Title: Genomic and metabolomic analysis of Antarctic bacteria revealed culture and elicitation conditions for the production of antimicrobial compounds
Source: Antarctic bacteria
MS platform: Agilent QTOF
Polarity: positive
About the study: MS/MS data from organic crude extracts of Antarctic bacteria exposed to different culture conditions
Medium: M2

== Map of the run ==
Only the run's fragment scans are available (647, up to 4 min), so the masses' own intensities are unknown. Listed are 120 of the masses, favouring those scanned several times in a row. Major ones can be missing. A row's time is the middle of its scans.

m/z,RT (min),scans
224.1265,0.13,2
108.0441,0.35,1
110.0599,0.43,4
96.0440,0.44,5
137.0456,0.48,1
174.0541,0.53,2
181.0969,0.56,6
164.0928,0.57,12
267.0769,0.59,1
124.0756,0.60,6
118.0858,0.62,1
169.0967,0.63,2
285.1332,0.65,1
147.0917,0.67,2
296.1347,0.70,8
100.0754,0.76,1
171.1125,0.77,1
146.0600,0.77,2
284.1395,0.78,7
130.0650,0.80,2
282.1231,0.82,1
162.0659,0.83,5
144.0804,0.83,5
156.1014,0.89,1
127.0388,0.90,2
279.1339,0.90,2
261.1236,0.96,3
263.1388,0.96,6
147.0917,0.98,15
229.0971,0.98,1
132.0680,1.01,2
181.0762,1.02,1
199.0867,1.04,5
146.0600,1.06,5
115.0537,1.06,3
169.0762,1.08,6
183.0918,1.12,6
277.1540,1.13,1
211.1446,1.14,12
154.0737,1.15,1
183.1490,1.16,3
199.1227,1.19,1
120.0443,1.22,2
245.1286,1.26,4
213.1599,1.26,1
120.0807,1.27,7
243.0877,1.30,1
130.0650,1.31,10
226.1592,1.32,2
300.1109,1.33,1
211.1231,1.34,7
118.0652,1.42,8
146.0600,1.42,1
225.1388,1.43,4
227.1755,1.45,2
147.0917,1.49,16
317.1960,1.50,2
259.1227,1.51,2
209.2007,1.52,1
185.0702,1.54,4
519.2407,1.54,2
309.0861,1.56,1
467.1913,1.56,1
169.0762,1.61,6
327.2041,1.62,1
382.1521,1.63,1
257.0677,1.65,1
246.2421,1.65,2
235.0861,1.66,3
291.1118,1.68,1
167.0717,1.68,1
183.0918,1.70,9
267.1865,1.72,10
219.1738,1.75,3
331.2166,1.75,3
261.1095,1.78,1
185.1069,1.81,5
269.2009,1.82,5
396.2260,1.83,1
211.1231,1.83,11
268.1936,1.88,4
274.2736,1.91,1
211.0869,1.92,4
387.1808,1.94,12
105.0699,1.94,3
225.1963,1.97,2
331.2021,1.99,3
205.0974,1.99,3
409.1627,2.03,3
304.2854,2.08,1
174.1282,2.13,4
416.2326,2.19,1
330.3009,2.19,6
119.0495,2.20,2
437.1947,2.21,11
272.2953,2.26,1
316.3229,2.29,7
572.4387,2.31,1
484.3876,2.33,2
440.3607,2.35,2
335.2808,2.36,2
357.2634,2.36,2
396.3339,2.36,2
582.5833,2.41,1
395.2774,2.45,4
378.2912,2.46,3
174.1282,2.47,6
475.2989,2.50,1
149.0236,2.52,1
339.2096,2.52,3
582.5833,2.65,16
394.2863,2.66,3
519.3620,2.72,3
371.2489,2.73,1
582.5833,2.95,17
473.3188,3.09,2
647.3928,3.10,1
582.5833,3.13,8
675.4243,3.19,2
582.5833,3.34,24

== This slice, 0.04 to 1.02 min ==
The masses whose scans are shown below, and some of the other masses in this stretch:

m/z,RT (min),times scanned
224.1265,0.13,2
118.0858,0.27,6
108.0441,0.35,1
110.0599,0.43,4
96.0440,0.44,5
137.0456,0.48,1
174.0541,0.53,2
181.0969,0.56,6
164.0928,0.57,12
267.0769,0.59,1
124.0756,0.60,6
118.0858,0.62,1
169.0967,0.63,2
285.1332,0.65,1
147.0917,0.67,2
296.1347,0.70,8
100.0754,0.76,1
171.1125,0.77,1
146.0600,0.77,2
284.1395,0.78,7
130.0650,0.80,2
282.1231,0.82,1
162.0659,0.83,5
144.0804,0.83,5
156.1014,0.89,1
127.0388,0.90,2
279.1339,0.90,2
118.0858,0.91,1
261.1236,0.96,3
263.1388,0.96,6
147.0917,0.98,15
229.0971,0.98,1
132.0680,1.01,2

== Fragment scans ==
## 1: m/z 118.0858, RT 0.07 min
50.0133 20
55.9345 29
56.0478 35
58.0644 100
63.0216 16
Ion formula C5H12NO2+; adduct and structure open. Confidence 0.98.
Annotated peaks: 56.0478 C3H6N+ | 58.0644 C3H8N+

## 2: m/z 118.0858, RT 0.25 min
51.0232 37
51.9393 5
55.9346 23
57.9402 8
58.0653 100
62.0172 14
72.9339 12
Ion formula C5H12NO2+; adduct and structure open. Confidence 1.00. Likely class: Carboxylic acids and derivatives.
Annotated peaks: 51.0232 C4H3+ | 58.0653 C3H8N+

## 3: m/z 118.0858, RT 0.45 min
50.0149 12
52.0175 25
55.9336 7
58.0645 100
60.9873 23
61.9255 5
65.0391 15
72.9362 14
Ion formula C5H12NO2+; adduct and structure open. Confidence 0.97.
Annotated peaks: 52.0175 C3H2N+ | 58.0645 C3H8N+ | 65.0391 C5H5+

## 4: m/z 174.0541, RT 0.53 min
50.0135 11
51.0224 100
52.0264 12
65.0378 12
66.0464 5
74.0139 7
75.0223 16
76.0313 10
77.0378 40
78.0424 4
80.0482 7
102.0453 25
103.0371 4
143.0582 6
Ion formula C10H8NO2+; adduct and structure open. Confidence 0.98.
Annotated peaks: 51.0224 C4H3+ | 65.0378 C5H5+ | 77.0378 C6H5+

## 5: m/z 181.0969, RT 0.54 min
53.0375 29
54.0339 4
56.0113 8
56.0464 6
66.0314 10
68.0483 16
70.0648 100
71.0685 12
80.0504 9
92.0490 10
Ion formula C9H13N2O2+; adduct and structure open. Confidence 0.99.
Annotated peaks: 53.0375 C4H5+ | 54.0339 C3H4N+ | 56.0113 C2H2NO+ | 68.0483 C4H6N+ | 70.0648 C4H8N+ | 80.0504 C5H6N+ | 92.0490 C6H6N+

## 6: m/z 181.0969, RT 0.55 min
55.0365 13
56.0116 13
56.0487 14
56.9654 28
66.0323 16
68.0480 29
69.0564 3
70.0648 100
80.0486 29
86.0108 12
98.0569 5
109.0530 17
Ion formula C9H13N2O2+; adduct and structure open. Confidence 1.00.
Annotated peaks: 56.0116 C2H2NO+ | 56.0487 C3H6N+ | 66.0323 C4H4N+ | 68.0480 C4H6N+ | 70.0648 C4H8N+ | 80.0486 C5H6N+

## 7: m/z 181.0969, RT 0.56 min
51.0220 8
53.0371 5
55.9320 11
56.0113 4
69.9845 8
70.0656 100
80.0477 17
Ion formula C9H13N2O2+; adduct and structure open. Confidence 1.00.
Annotated peaks: 51.0220 C4H3+ | 53.0371 C4H5+ | 70.0656 C4H8N+ | 80.0477 C5H6N+

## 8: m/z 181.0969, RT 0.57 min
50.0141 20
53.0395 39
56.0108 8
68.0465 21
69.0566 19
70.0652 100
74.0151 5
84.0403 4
Ion formula C9H13N2O2+; adduct and structure open. Confidence 0.99.
Annotated peaks: 53.0395 C4H5+ | 70.0652 C4H8N+

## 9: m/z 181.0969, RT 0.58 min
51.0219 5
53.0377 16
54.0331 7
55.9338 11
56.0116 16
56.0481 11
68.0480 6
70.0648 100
Ion formula C9H13N2O2+; adduct and structure open. Confidence 0.99.
Annotated peaks: 51.0219 C4H3+ | 53.0377 C4H5+ | 54.0331 C3H4N+ | 56.0116 C2H2NO+ | 56.0481 C3H6N+ | 68.0480 C4H6N+ | 70.0648 C4H8N+

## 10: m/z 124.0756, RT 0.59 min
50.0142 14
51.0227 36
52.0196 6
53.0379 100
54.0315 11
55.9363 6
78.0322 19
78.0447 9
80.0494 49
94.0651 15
Likely formula C7H9NO ([M+H]+, ion C7H10NO+). Confidence 0.96.
Annotated peaks: 51.0227 C4H3+ | 52.0196 C3H2N+ | 53.0379 C4H5+ | 78.0322 C5H4N+ | 80.0494 C5H6N+ | 94.0651 C6H8N+

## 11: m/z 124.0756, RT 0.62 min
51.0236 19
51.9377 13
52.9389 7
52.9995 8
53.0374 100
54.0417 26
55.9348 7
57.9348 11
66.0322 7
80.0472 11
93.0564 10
Ion formula C7H10NO+; adduct and structure open. Confidence 1.00.
Annotated peaks: 51.0236 C4H3+ | 53.0374 C4H5+ | 66.0322 C4H4N+

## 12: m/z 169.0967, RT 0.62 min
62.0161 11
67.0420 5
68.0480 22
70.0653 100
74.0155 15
Likely formula C8H12N2O2 ([M+H]+, ion C8H13N2O2+). Confidence 0.95.
Annotated peaks: 68.0480 C4H6N+ | 70.0653 C4H8N+

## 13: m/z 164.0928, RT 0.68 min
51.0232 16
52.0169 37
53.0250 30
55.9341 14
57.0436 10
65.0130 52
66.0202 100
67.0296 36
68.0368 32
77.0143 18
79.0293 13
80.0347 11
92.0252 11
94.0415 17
Ion formula C7H10N5+; adduct and structure open. Confidence 1.00.
Annotated peaks: 51.0232 C4H3+ | 52.0169 C3H2N+ | 57.0436 C2H5N2+ | 65.0130 C3HN2+ | 67.0296 C3H3N2+ | 77.0143 C4HN2+ | 79.0293 C4H3N2+ | 92.0252 C4H2N3+

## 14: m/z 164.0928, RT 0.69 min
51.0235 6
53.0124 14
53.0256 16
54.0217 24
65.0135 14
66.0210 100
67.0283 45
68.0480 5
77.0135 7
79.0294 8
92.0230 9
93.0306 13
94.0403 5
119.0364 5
Ion formula C7H10N5+; adduct and structure open. Confidence 1.00.
Annotated peaks: 51.0235 C4H3+ | 53.0124 C2HN2+ | 65.0135 C3HN2+ | 67.0283 C3H3N2+ | 68.0480 C4H6N+ | 77.0135 C4HN2+ | 79.0294 C4H3N2+ | 92.0230 C4H2N3+ | 94.0403 C4H4N3+ | 119.0364 C5H3N4+

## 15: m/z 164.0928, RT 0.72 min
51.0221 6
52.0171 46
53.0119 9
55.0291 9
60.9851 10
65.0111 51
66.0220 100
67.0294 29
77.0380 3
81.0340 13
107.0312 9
Likely formula C7H9N5 ([M+H]+, ion C7H10N5+). Confidence 0.94.
Annotated peaks: 51.0221 C4H3+ | 52.0171 C3H2N+ | 53.0119 C2HN2+ | 55.0291 C2H3N2+ | 67.0294 C3H3N2+
Ranked candidates for C7H9N5 [M+H]+: 6-dimethylaminopurine, CN(C)c1ncnc2nc[nH]c12 45% | N-ethyl-7H-purin-6-amine, CCNc1ncnc2nc[nH]c12 3% | N,N-dimethylpurin-4-amine, CN(C)C12N=CN=CC1=NC=N2 3% | other 49%

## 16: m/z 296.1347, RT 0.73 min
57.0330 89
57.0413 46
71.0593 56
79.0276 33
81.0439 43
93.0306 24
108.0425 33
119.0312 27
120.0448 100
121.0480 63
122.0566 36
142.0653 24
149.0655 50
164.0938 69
C12H17N5O4, seen as [M+H]+; assigned to N6,N6-Dimethyladenosine, CN(C)c1ncnc2c1ncn2C1OC(CO)C(O)C1O. Confidence 0.94.
Annotated peaks: 57.0330 C3H5O+ | 71.0593 C3H7N2+ | 79.0276 C4H3N2+ | 81.0439 C4H5N2+ | 120.0448 C7H6NO+ | 142.0653 C10H8N+
Ranked candidates for C12H17N5O4 [M+H]+: N6,N6-Dimethyladenosine, CN(C)c1ncnc2c1ncn2C1OC(CO)C(O)C1O 94% | other 6%

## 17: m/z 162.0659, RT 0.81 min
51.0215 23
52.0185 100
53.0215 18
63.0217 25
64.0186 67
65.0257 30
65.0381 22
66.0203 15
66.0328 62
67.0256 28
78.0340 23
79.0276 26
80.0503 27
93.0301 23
Likely formula C8H7N3O ([M+H]+, ion C8H8N3O+). Confidence 0.86.
Annotated peaks: 51.0215 C4H3+ | 52.0185 C3H2N+ | 63.0217 C5H3+ | 64.0186 C4H2N+ | 65.0381 C5H5+ | 66.0328 C4H4N+ | 78.0340 C5H4N+ | 79.0276 C4H3N2+ | 80.0503 C5H6N+

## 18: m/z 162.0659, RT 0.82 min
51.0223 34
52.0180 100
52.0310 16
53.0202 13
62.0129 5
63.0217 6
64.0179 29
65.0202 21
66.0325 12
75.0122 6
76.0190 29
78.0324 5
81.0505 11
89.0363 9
Likely formula C8H7N3O ([M+H]+, ion C8H8N3O+). Confidence 0.93.
Annotated peaks: 51.0223 C4H3+ | 52.0180 C3H2N+ | 63.0217 C5H3+ | 64.0179 C4H2N+ | 66.0325 C4H4N+ | 78.0324 C5H4N+

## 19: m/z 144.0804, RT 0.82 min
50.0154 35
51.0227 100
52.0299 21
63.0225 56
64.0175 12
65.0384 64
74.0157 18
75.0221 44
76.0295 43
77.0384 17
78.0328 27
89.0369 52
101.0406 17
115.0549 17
Formula C10H9N, ion [M+H]+. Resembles 2-Methylquinoline (Cc1ccc2ccccc2n1) but not peak for peak; possibly an isomer.
Annotated peaks: 51.0227 C4H3+ | 63.0225 C5H3+ | 65.0384 C5H5+ | 77.0384 C6H5+ | 89.0369 C7H5+ | 115.0549 C9H7+

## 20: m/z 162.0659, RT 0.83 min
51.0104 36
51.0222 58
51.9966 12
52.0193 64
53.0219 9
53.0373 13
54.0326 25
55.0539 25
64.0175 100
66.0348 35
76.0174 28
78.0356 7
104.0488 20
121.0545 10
Likely formula C8H7N3O ([M+H]+, ion C8H8N3O+). Confidence 0.80.
Annotated peaks: 51.0222 C4H3+ | 52.0193 C3H2N+ | 53.0373 C4H5+ | 54.0326 C3H4N+ | 64.0175 C4H2N+ | 66.0348 C4H4N+ | 104.0488 C7H6N+

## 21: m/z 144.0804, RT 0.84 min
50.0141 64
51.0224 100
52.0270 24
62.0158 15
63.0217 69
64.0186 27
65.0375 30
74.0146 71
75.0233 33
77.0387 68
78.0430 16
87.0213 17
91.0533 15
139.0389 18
Ion formula C10H10N+; adduct and structure open. Confidence 1.00.
Annotated peaks: 51.0224 C4H3+ | 63.0217 C5H3+ | 64.0186 C4H2N+ | 65.0375 C5H5+ | 77.0387 C6H5+ | 91.0533 C7H7+

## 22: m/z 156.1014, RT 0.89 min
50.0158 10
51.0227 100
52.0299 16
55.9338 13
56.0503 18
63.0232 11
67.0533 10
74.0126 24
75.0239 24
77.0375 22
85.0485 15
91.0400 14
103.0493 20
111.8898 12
Likely formula C8H13NO2 ([M+H]+, ion C8H14NO2+). Confidence 0.92.
Annotated peaks: 51.0227 C4H3+ | 56.0503 C3H6N+ | 63.0232 C5H3+ | 67.0533 C5H7+ | 77.0375 C6H5+
Ranked candidates for C8H13NO2 [M+H]+: 4-(2-aminoethyl)cyclohexa-3,5-diene-1,2-diol, NCCC1=CC(O)C(O)C=C1 17% | 5-(2-aminoethyl)cyclohexa-2,4-diene-1,2-diol, NCCC1=CC=C(O)C(O)C1 3% | other 80%

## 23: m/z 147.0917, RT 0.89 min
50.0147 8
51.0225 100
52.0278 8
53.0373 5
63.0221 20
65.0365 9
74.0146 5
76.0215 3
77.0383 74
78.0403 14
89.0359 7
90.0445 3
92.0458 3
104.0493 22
Ion formula C9H11N2+; adduct and structure open. Confidence 1.00.
Annotated peaks: 51.0225 C4H3+ | 53.0373 C4H5+ | 63.0221 C5H3+ | 77.0383 C6H5+ | 104.0493 C7H6N+

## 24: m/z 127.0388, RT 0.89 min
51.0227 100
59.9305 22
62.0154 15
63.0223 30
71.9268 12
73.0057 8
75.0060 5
Ion formula C6H7O3+; adduct and structure open. Confidence 1.00.
Annotated peaks: 51.0227 C4H3+ | 63.0223 C5H3+ | 75.0060 C2H3O3+

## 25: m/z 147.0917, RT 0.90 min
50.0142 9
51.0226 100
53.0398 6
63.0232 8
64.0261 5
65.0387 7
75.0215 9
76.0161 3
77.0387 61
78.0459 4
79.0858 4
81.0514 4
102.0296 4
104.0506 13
Ion formula C9H11N2+; adduct and structure open. Confidence 1.00.
Annotated peaks: 51.0226 C4H3+ | 53.0398 C4H5+ | 63.0232 C5H3+ | 65.0387 C5H5+ | 77.0387 C6H5+ | 104.0506 C7H6N+

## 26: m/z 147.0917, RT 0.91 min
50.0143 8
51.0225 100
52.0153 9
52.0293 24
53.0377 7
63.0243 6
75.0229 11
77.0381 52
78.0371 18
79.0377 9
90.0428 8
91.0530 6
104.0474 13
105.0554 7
Ion formula C9H11N2+; adduct and structure open. Confidence 1.00.
Annotated peaks: 51.0225 C4H3+ | 53.0377 C4H5+ | 63.0243 C5H3+ | 77.0381 C6H5+ | 91.0530 C7H7+

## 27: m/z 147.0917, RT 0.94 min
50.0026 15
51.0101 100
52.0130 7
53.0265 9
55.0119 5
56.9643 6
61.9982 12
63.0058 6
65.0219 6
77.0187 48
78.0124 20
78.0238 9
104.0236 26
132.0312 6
Ion formula C9H11N2+; adduct and structure open. Another ion of the same compound would help confirm this. Confidence 0.93.
Annotated peaks: 50.0026 C3N+

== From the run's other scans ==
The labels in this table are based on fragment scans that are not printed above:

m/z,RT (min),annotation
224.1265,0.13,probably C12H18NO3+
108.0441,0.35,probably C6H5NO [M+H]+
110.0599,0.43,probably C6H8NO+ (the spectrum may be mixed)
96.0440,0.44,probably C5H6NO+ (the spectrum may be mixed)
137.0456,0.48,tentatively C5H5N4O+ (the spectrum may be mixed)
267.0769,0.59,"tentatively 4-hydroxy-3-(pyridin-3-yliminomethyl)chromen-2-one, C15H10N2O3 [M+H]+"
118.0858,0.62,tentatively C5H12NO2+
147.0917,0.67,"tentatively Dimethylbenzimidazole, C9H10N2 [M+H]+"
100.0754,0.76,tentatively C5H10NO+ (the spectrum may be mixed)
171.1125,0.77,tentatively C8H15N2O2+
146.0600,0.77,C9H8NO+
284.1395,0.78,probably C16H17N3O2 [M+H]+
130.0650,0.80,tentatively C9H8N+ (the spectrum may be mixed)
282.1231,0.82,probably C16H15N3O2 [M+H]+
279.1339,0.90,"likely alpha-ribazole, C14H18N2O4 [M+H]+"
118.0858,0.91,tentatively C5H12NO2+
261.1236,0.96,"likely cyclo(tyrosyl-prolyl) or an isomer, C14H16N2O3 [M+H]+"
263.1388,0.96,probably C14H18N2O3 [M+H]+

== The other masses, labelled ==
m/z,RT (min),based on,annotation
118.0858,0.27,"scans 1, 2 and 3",C5H12NO2+
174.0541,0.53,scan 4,C10H8NO2+
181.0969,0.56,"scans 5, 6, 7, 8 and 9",C9H13N2O2+
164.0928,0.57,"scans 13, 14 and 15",probably C7H9N5 [M+H]+
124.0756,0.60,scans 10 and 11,probably C7H9NO [M+H]+
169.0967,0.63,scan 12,probably C8H12N2O2 [M+H]+
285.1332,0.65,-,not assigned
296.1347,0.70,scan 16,"N6,N6-Dimethyladenosine, C12H17N5O4 [M+H]+"
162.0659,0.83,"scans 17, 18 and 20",probably C8H7N3O [M+H]+
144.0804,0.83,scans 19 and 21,"tentatively 2-Methylquinoline or an isomer, C10H9N [M+H]+"
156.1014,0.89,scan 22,probably C8H13NO2 [M+H]+
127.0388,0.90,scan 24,C6H7O3+
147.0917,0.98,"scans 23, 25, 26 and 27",C9H11N2+
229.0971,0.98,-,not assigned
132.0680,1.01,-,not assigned